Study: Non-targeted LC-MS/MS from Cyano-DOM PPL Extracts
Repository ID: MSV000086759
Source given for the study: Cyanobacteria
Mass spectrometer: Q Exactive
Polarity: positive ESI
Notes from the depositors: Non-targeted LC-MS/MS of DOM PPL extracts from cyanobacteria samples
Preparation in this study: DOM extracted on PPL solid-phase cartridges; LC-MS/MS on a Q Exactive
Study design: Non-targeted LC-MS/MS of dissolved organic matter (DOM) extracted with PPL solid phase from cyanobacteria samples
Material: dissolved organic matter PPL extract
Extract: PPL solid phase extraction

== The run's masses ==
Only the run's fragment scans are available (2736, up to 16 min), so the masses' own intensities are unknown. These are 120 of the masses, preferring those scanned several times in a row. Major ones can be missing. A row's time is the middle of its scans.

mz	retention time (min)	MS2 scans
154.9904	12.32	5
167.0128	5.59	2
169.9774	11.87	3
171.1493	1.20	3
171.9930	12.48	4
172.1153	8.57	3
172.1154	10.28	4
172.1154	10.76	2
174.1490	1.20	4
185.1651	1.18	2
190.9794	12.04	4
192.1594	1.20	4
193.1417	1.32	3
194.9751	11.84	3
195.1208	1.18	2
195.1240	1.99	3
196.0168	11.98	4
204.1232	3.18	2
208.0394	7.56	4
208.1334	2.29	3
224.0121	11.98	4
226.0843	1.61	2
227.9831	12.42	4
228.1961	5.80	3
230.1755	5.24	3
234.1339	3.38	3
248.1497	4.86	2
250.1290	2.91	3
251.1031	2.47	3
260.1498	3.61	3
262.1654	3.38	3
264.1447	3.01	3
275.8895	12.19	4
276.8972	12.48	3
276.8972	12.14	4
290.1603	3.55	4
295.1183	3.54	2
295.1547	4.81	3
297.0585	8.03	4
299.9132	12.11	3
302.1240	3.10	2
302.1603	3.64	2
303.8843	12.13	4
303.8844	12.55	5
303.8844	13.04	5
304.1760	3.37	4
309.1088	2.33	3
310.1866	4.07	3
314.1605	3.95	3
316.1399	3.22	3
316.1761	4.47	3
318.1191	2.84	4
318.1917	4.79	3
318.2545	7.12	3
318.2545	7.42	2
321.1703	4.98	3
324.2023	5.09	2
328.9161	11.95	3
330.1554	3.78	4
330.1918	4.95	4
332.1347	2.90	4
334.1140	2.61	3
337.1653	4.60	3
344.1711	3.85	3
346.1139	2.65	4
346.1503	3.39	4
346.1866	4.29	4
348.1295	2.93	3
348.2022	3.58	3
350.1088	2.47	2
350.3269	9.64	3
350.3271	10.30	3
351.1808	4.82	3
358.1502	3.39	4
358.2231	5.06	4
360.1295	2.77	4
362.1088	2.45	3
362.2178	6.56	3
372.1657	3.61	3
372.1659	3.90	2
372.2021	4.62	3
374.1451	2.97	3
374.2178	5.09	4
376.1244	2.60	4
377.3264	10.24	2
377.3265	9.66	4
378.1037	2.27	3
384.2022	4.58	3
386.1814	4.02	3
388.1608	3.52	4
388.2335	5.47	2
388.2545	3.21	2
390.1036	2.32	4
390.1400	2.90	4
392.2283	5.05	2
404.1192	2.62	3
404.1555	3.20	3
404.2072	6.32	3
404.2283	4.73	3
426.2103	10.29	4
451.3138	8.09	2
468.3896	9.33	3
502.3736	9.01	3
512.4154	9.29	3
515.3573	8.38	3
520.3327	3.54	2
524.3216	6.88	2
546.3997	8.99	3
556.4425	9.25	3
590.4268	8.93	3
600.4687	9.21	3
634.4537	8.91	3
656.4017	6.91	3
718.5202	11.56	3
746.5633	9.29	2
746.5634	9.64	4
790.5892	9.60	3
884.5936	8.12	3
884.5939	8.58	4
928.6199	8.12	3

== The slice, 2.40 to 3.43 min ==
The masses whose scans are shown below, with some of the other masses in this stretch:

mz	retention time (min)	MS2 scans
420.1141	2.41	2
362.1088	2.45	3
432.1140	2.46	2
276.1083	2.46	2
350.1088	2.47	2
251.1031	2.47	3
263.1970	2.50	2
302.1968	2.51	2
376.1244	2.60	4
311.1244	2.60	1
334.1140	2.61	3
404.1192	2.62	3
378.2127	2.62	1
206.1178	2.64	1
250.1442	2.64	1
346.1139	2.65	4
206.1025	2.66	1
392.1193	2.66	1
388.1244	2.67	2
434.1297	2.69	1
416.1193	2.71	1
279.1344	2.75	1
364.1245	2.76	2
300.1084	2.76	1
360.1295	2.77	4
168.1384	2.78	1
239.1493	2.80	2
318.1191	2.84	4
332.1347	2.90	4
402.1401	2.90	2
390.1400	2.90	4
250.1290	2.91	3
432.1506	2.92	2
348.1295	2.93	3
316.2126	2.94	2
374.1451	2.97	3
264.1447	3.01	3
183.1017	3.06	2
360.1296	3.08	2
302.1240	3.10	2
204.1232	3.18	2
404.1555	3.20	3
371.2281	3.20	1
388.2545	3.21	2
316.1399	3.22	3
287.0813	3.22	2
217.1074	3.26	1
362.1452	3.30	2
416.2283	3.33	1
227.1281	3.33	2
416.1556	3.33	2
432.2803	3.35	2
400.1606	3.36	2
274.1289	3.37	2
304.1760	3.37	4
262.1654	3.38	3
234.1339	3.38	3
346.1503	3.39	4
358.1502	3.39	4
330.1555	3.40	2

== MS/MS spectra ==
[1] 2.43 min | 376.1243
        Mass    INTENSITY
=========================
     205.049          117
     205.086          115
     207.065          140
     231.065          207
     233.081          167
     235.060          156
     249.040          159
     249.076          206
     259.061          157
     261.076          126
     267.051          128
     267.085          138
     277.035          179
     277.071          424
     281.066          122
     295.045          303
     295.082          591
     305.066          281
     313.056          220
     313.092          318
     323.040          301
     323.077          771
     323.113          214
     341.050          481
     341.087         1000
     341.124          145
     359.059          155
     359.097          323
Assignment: Ion C15H22NO10+, likely [M+NH4]+ of C15H18O10; structure open. Confidence 0.96.
Peaks:
359.097 C15H19O10+ (loss of NH3)
341.087 C15H17O9+ (loss of H2O + NH3)
323.077 C15H15O8+ (loss of 2 H2O + NH3)
313.092 C14H17O8+ (loss of CH5NO2)
313.056 C13H13O9+
305.066 C15H13O7+
295.082 C14H15O7+
295.045 C13H11O8+
281.066 C13H13O7+
277.071 C14H13O6+
277.035 C13H9O7+
267.085 C13H15O6+
267.051 C12H11O7+
261.076 C14H13O5+
259.061 C14H11O5+
249.076 C13H13O5+
249.040 C12H9O6+
235.060 C12H11O5+
233.081 C13H13O4+
231.065 C13H11O4+
207.065 C11H11O4+
205.086 C12H13O3+
205.049 C11H9O4+

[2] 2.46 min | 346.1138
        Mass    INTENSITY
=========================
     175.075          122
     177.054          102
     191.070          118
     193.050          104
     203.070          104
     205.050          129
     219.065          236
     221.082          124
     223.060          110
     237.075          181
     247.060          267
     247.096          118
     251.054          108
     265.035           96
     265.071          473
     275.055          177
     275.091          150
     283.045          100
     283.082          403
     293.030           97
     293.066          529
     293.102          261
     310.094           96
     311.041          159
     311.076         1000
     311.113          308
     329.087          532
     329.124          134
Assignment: Ion C14H20NO9+, likely [M+NH4]+ of C14H16O9; structure open. Confidence 0.98.
Peaks:
329.087 C14H17O9+ (loss of NH3)
311.076 C14H15O8+ (loss of H2O + NH3)
310.094 C14H16NO7+ (loss of 2 H2O)
293.066 C14H13O7+ (loss of 2 H2O + NH3)
283.082 C13H15O7+ (loss of CH5NO2)
283.045 C12H11O8+
275.055 C14H11O6+
265.071 C13H13O6+
265.035 C12H9O7+
251.054 C12H11O6+
247.060 C13H11O5+
237.075 C12H13O5+
223.060 C11H11O5+
221.082 C12H13O4+
219.065 C12H11O4+
205.050 C11H9O4+
203.070 C12H11O3+
193.050 C10H9O4+
191.070 C11H11O3+
177.054 C10H9O3+
175.075 C11H11O2+

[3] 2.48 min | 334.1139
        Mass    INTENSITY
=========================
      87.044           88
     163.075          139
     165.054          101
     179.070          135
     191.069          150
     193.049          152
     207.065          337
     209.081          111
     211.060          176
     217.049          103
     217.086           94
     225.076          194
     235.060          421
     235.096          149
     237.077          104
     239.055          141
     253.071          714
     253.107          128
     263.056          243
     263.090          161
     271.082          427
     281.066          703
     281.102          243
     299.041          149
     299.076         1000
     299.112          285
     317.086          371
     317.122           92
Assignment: Ion C13H20NO9+, likely [M+NH4]+ of C13H16O9; structure open. Confidence 0.99.
Peaks:
317.086 C13H17O9+ (loss of NH3)
299.076 C13H15O8+ (loss of H2O + NH3)
281.066 C13H13O7+ (loss of 2 H2O + NH3)
271.082 C12H15O7+ (loss of CH5NO2)
263.056 C13H11O6+
253.071 C12H13O6+
239.055 C11H11O6+
237.077 C12H13O5+
235.060 C12H11O5+
225.076 C11H13O5+
217.049 C12H9O4+
211.060 C10H11O5+
209.081 C11H13O4+
207.065 C11H11O4+
193.049 C10H9O4+
191.069 C11H11O3+
179.070 C10H11O3+
165.054 C9H9O3+
163.075 C10H11O2+
87.044 C4H7O2+

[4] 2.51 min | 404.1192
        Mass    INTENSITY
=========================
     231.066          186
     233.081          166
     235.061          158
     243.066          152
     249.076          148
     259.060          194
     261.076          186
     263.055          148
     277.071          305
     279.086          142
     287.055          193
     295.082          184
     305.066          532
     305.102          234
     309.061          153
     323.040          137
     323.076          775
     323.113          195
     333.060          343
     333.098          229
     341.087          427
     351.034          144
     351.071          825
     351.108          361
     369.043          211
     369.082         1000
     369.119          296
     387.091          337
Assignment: Reads as metal adduct ion. Confidence 0.65.

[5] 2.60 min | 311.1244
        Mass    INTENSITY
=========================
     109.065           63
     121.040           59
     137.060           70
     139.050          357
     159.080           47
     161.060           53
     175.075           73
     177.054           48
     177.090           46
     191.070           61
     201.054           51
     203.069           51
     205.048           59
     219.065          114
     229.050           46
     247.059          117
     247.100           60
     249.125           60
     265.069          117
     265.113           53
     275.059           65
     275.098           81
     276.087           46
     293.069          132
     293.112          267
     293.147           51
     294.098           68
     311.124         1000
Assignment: Ion formula probably C14H19N2O6+. Confidence 0.84.
Peaks:
311.124 C14H19N2O6+ (precursor)
294.098 C14H16NO6+ (loss of NH3)
293.112 C14H17N2O5+ (loss of H2O)
276.087 C14H14NO5+ (loss of H2O + NH3)
265.069 C13H13O6+ (loss of CH6N2)
247.059 C13H11O5+
229.050 C13H9O4+
219.065 C12H11O4+ (loss of C2H8N2O2)
201.054 C12H9O3+
191.070 C11H11O3+
177.090 C11H13O2+
177.054 C10H9O3+
175.075 C11H11O2+
161.060 C10H9O2+
159.080 C11H11O+
139.050 C6H7N2O2+
137.060 C8H9O2+
121.040 C6H5N2O+
109.065 C7H9O+

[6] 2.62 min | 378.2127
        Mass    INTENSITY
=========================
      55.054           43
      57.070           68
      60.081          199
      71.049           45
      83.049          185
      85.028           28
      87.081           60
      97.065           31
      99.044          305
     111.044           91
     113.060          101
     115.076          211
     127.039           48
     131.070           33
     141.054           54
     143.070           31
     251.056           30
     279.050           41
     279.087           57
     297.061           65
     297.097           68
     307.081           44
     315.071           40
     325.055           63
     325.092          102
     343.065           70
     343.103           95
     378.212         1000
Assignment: Ion formula probably C17H32NO8+. Confidence 0.56.
Peaks:
378.212 C17H32NO8+ (precursor)
143.070 C7H11O3+
141.054 C7H9O3+
131.070 C6H11O3+
127.039 C6H7O3+
115.076 C6H11O2+
113.060 C6H9O2+
111.044 C6H7O2+
99.044 C5H7O2+
97.065 C6H9O+
87.081 C5H11O+
85.028 C4H5O2+
83.049 C5H7O+
71.049 C4H7O+
60.081 C3H10N+
57.070 C4H9+
55.054 C4H7+

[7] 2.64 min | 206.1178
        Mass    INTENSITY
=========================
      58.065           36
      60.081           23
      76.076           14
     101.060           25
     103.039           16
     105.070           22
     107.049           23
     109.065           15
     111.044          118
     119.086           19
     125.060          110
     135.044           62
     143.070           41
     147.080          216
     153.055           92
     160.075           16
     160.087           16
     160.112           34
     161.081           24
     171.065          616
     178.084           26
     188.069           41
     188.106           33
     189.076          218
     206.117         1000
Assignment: Ion formula probably C12H16NO2+. This spectrum alone may not be enough to confirm it.

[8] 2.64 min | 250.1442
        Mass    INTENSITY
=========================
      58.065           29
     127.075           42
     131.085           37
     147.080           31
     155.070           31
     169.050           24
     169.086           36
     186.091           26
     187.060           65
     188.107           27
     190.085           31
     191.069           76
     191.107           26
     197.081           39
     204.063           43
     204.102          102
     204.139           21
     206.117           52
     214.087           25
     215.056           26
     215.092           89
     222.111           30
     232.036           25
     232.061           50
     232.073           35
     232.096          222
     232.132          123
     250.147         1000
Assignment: Precursor loses H2O to 232.132, C2H6O to 204.102. Small ions: 131.085 C10H11+, 58.065 C3H8N+. No formula scored well. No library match.

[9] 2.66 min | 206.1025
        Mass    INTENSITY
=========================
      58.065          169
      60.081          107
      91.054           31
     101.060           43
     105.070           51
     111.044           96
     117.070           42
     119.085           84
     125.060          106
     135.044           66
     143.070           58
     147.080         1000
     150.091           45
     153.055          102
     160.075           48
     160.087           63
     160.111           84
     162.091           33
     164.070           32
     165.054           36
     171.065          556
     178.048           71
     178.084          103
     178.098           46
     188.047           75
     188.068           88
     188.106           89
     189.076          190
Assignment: Ion C8H16NO5+, likely [M+NH4]+ of C8H12O5; structure open. Confidence 0.83.
Peaks:
189.076 C8H13O5+ (loss of NH3)
171.065 C8H11O4+ (loss of H2O + NH3)
153.055 C8H9O3+ (loss of 2 H2O + NH3)
143.070 C7H11O3+ (loss of CH5NO2)
135.044 C8H7O2+
125.060 C7H9O2+
111.044 C6H7O2+
101.060 C5H9O2+

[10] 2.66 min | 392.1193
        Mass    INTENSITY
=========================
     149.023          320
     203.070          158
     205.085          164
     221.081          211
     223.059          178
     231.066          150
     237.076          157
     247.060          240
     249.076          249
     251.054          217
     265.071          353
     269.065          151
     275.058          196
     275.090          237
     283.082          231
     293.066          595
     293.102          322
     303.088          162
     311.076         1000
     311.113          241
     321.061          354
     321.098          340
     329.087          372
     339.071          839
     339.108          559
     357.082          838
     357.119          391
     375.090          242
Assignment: Ion C15H22NO11+, likely [M+NH4]+ of C15H18O11; structure open. Confidence 0.89.
Peaks:
357.082 C15H17O10+ (loss of H2O + NH3)
339.071 C15H15O9+ (loss of 2 H2O + NH3)
329.087 C14H17O9+ (loss of CH5NO2)
321.061 C15H13O8+
311.076 C14H15O8+
293.066 C14H13O7+
283.082 C13H15O7+
269.065 C12H13O7+
265.071 C13H13O6+
251.054 C12H11O6+
249.076 C13H13O5+
247.060 C13H11O5+
237.076 C12H13O5+
231.066 C13H11O4+
223.059 C11H11O5+
221.081 C12H13O4+
205.085 C12H13O3+
203.070 C12H11O3+
149.023 C8H5O3+

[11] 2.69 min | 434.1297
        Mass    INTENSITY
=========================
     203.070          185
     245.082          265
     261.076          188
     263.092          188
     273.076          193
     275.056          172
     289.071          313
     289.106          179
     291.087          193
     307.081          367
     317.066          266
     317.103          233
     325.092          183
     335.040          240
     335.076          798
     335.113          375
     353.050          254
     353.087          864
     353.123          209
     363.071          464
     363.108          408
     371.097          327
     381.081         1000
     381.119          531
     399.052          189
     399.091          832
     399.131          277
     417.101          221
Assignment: Ion C17H24NO12+, likely [M+NH4]+ of C17H20O12; structure open. Confidence 0.81.
Peaks:
417.101 C17H21O12+ (loss of NH3)
399.091 C17H19O11+ (loss of H2O + NH3)
381.081 C17H17O10+ (loss of 2 H2O + NH3)
371.097 C16H19O10+ (loss of CH5NO2)
363.071 C17H15O9+
353.087 C16H17O9+
353.050 C15H13O10+
335.076 C16H15O8+
335.040 C15H11O9+
325.092 C15H17O8+
317.066 C16H13O7+
307.081 C15H15O7+
291.087 C15H15O6+
289.106 C16H17O5+
289.071 C15H13O6+
275.056 C14H11O6+
273.076 C15H13O5+
263.092 C14H15O5+
261.076 C14H13O5+
245.082 C14H13O4+
203.070 C12H11O3+

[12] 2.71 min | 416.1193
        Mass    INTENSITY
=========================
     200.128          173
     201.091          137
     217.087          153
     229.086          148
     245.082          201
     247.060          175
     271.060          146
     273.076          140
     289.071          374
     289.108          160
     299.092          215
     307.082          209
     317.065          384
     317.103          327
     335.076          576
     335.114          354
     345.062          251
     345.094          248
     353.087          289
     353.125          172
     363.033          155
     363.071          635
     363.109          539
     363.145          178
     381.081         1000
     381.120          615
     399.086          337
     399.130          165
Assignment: Reads as metal adduct ion. Confidence 0.80.

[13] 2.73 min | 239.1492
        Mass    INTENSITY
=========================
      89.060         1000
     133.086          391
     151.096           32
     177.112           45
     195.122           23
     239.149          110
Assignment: [M+H]+ of C10H22O6, probably pentaethylene glycol, OCCOCCOCCOCCOCCO. Confidence 0.90. Class: Organooxygen compounds.
Peaks:
239.149 C10H23O6+ (precursor)
177.112 C8H17O4+ (*CCOCCOCCOCCO)
133.086 C6H13O3+ (*CCOCCOCCO)
89.060 C4H9O2+ (*CCOCCO)
Ranked candidates for C10H22O6 [M+H]+:
0.90 pentaethylene glycol, OCCOCCOCCOCCOCCO
0.10 something else

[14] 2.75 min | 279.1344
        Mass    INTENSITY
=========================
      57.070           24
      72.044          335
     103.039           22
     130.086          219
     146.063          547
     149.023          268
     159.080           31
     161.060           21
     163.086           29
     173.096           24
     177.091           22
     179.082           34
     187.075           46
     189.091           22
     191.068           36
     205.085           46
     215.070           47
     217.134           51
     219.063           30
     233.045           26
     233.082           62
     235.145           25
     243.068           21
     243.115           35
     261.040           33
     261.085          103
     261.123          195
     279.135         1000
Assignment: Ion formula probably C14H19N2O4+. This spectrum alone may not be enough to confirm it. Confidence 0.63.
Peaks:
279.135 C14H19N2O4+ (precursor)
261.123 C14H17N2O3+ (loss of H2O)
235.145 C13H19N2O2+ (loss of CO2)
233.082 C13H13O4+ (loss of CH6N2)
217.134 C13H17N2O+ (loss of CH2O3)
215.070 C13H11O3+
205.085 C12H13O3+ (loss of C2H6N2O)
189.091 C12H13O2+ (loss of C2H6N2O2)
187.075 C12H11O2+ (loss of C2H8N2O2)
179.082 C9H11N2O2+
177.091 C11H13O2+
173.096 C12H13O+
163.086 C9H11N2O+
159.080 C11H11O+
149.023 C8H5O3+
130.086 C6H12NO2+
72.044 C3H6NO+
57.070 C4H9+

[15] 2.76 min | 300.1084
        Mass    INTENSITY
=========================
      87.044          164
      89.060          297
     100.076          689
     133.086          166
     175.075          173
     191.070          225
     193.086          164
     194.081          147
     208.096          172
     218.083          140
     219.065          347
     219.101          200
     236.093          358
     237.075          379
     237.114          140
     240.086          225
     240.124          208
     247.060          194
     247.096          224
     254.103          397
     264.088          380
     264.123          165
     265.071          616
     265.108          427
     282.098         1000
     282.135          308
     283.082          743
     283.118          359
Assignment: Ion C13H18NO7+, likely [M+H]+ of C13H17NO7; structure open. Confidence 0.87.
Peaks:
283.082 C13H15O7+ (loss of NH3)
282.098 C13H16NO6+ (loss of H2O)
265.071 C13H13O6+ (loss of H2O + NH3)
264.088 C13H14NO5+ (loss of 2 H2O)
254.103 C12H16NO5+ (loss of CH2O2)
247.060 C13H11O5+ (loss of 2 H2O + NH3)
240.086 C11H14NO5+ (loss of C2H4O2)
237.075 C12H13O5+ (loss of CH5NO2)
236.093 C12H14NO4+ (loss of CH2O2 + H2O)
219.065 C12H11O4+
218.083 C12H12NO3+
208.096 C11H14NO3+ (loss of C2H4O4)
194.081 C10H12NO3+
193.086 C11H13O3+
191.070 C11H11O3+
175.075 C11H11O2+
133.086 C6H13O3+
100.076 C5H10NO+
89.060 C4H9O2+
87.044 C4H7O2+

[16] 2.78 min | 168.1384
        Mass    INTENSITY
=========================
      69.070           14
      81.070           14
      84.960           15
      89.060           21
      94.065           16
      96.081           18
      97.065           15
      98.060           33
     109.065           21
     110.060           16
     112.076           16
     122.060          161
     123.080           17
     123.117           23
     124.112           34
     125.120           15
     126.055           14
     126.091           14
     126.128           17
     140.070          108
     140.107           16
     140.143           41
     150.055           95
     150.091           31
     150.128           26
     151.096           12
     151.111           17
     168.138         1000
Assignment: Ion C10H18NO+, likely [M+H]+ of C10H17NO; structure open.

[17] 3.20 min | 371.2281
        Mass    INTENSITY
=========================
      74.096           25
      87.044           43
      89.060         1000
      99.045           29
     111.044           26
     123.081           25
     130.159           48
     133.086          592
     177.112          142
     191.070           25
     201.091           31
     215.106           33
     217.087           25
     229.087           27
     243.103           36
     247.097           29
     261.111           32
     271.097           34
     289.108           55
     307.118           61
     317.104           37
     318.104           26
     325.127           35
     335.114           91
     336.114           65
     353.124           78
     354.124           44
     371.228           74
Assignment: Likely Octaethylene glycol, OCCOCCOCCOCCOCCOCCOCCOCCO or a close isomer (C16H34O9, [M+H]+). Confidence 0.77.
Peaks:
371.228 C16H35O9+ (precursor)
177.112 C8H17O4+
133.086 C6H13O3+
89.060 C4H9O2+
87.044 C4H7O2+
Ranked candidates for C16H34O9 [M+H]+:
0.36 Octaethylene glycol, OCCOCCOCCOCCOCCOCCOCCOCCO
0.64 something else

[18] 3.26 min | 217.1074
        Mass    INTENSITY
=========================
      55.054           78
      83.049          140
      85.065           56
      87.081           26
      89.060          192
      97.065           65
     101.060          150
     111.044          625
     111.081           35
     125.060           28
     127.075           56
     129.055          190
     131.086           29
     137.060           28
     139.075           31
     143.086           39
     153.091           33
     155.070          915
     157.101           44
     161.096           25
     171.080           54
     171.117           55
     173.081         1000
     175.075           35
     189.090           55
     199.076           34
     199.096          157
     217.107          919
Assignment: Ion C10H17O5+, likely [M+H]+ of C10H16O5; structure open. Confidence 0.71.
Peaks:
217.107 C10H17O5+ (precursor)
199.096 C10H15O4+ (loss of H2O)
173.081 C8H13O4+ (loss of C2H4O)
155.070 C8H11O3+ (loss of C2H6O2)
129.055 C6H9O3+ (loss of C4H8O2)
127.075 C7H11O2+ (loss of C3H6O3)
111.044 C6H7O2+
101.060 C5H9O2+
97.065 C6H9O+
89.060 C4H9O2+
85.065 C5H9O+
83.049 C5H7O+
55.054 C4H7+

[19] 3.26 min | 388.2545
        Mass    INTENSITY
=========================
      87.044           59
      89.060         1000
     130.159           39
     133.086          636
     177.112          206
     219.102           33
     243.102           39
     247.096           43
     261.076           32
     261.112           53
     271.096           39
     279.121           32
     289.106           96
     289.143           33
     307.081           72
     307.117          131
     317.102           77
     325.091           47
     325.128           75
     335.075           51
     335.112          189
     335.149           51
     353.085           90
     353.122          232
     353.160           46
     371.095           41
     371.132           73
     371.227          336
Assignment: Appears at about the same time as scan 17, and the two masses fit one molecule, C16H34O9, as [M+H]+ there and [M+NH4]+ here. Tentatively Octaethylene glycol, OCCOCCOCCOCCOCCOCCOCCOCCO (C16H34O9, [M+NH4]+). Confidence 0.61. Class: Organooxygen compounds.
Peaks:
371.227 C16H35O9+ (loss of NH3)
177.112 C8H17O4+
133.086 C6H13O3+
89.060 C4H9O2+
87.044 C4H7O2+
Ranked candidates for C16H34O9 [M+NH4]+:
0.61 Octaethylene glycol, OCCOCCOCCOCCOCCOCCOCCOCCO
0.39 something else

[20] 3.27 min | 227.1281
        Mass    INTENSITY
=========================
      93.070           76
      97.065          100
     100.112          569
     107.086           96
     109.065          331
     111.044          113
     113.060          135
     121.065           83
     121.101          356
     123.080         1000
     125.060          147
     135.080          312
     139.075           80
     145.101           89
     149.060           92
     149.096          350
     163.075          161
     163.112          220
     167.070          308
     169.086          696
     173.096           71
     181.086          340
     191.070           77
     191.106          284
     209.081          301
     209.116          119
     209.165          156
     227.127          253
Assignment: Ion C12H19O4+, likely [M+H]+ of C12H18O4; structure open. Confidence 0.83.
Peaks:
227.127 C12H19O4+ (precursor)
209.116 C12H17O3+ (loss of H2O)
191.106 C12H15O2+ (loss of 2 H2O)
181.086 C10H13O3+ (loss of C2H6O)
173.096 C12H13O+ (loss of 3 H2O)
169.086 C9H13O3+ (loss of C3H6O)
167.070 C9H11O3+ (loss of C3H8O)
163.112 C11H15O+ (loss of CH2O2 + H2O)
163.075 C10H11O2+
149.096 C10H13O+ (loss of C2H6O3)
149.060 C9H9O2+
145.101 C11H13+
139.075 C8H11O2+ (loss of C4H8O2)
135.080 C9H11O+ (loss of C3H8O3)
125.060 C7H9O2+
123.080 C8H11O+
121.101 C9H13+
121.065 C8H9O+
113.060 C6H9O2+
111.044 C6H7O2+
109.065 C7H9O+
107.086 C8H11+
97.065 C6H9O+
93.070 C7H9+

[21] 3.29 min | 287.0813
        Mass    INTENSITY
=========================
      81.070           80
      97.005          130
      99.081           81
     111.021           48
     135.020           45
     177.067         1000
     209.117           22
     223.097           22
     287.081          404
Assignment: [M+H]+ of C9H20O6P2, probably CCC1(COP(C)(=O)OC)COP(C)(=O)OC1. Confidence 0.77. Class: Organooxygen compounds.
Peaks:
287.081 C9H21O6P2+ (precursor)
177.067 C7H14O3P+ (*CC1(CC)COP(C)(=O)OC1)
135.020 C4H8O3P+
111.021 C2H8O3P+
99.081 C6H11O+
97.005 CH6O3P+
81.070 C6H9+
Ranked candidates for C9H20O6P2 [M+H]+:
0.77 CCC1(COP(C)(=O)OC)COP(C)(=O)OC1
0.23 something else

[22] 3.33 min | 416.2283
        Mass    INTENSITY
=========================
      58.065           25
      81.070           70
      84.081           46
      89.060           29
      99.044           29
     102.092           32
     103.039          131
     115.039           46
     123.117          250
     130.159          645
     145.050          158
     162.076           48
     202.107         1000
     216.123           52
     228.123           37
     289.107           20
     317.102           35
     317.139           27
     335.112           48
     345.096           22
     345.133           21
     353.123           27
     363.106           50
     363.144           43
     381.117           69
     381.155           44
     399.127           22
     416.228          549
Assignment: Small ions: 130.159 C8H20N+, 123.117 C9H15+, 103.039 C4H7O3+, 81.070 C6H9+. Formula candidates: C20H34NO8+ 0.26. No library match.

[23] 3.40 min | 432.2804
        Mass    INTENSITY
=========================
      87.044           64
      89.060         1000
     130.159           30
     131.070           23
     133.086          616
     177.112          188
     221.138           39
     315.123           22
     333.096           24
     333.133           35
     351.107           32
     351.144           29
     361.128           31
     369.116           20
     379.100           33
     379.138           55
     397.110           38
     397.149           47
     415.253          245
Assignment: Likely Nonaethylene glycol, OCCOCCOCCOCCOCCOCCOCCOCCOCCO or a close isomer (C18H38O10, [M+NH4]+). Confidence 0.85. Class: Organooxygen compounds.
Peaks:
415.253 C18H39O10+ (loss of NH3)
177.112 C8H17O4+
133.086 C6H13O3+
89.060 C4H9O2+
87.044 C4H7O2+
Ranked candidates for C18H38O10 [M+NH4]+:
0.47 Nonaethylene glycol, OCCOCCOCCOCCOCCOCCOCCOCCOCCO
0.53 something else

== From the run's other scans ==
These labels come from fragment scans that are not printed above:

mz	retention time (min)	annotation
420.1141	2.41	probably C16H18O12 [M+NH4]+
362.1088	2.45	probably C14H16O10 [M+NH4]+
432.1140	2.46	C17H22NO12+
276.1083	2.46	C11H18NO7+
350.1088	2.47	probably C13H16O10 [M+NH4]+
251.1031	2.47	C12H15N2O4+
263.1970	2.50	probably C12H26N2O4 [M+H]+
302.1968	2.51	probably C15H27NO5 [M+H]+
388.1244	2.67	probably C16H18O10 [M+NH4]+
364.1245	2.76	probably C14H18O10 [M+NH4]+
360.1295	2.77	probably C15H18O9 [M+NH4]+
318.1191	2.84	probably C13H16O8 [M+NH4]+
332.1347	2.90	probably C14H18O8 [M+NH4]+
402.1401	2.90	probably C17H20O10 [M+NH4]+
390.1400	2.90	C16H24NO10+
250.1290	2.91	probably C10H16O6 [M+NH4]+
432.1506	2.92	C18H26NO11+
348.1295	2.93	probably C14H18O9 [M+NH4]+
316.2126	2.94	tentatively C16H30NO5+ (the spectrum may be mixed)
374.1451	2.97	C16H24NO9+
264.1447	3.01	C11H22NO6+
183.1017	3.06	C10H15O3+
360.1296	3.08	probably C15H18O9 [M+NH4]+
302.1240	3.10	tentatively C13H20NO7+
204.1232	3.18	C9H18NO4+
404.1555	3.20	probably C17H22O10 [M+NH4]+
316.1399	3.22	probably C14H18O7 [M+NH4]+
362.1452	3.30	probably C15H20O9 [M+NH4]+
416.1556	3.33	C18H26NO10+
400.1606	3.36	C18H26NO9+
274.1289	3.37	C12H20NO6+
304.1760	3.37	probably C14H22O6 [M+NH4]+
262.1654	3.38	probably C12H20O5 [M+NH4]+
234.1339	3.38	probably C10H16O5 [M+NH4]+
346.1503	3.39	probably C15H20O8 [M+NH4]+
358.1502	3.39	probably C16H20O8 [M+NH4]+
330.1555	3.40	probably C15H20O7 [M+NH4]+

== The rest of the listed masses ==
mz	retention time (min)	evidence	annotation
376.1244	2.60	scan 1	probably C15H18O10 [M+NH4]+
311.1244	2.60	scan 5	tentatively C14H19N2O6+
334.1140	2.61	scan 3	probably C13H16O9 [M+NH4]+
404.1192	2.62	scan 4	probably a metal adduct ion
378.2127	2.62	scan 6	tentatively C17H32NO8+
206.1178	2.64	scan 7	tentatively C12H16NO2+
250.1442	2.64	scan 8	no label
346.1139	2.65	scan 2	probably C14H16O9 [M+NH4]+
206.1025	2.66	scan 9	probably C8H12O5 [M+NH4]+
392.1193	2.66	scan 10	probably C15H18O11 [M+NH4]+
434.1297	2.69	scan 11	probably C17H20O12 [M+NH4]+
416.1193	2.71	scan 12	probably a metal adduct ion
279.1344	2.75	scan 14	tentatively C14H19N2O4+
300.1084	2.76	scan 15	probably C13H17NO7 [M+H]+
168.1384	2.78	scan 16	probably C10H17NO [M+H]+
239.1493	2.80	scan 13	likely pentaethylene glycol, C10H22O6 [M+H]+, usually a lab contaminant
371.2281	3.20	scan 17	likely Octaethylene glycol or an isomer, C16H34O9 [M+H]+, usually a lab contaminant
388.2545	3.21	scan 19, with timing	probably [M+NH4]+ of the molecule that gives 371.2281 (likely Octaethylene glycol or an isomer), usually a lab contaminant
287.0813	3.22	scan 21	likely CCC1(COP(C)(=O)OC)COP(C)(=O)OC1, C9H20O6P2 [M+H]+, usually a lab contaminant
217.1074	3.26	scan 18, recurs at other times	probably C10H16O5 [M+H]+ (perhaps background, or a peak's tail)
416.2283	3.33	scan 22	no label
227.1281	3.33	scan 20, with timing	probably [M+H-H2O]+ of the molecule that gives 262.1654 (C12H20O5)
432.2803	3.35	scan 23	likely Nonaethylene glycol or an isomer, C18H38O10 [M+NH4]+, usually a lab contaminant

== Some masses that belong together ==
- At 3.20 min, 2 masses probably come from one molecule, likely Octaethylene glycol or an isomer (C16H34O9), usually a lab contaminant: 371.2281 [M+H]+ and 388.2545 [M+NH4]+.
- At 3.38 min, 2 masses probably come from one molecule, C12H20O5: 262.1654 [M+NH4]+ and 227.1281 [M+H-H2O]+.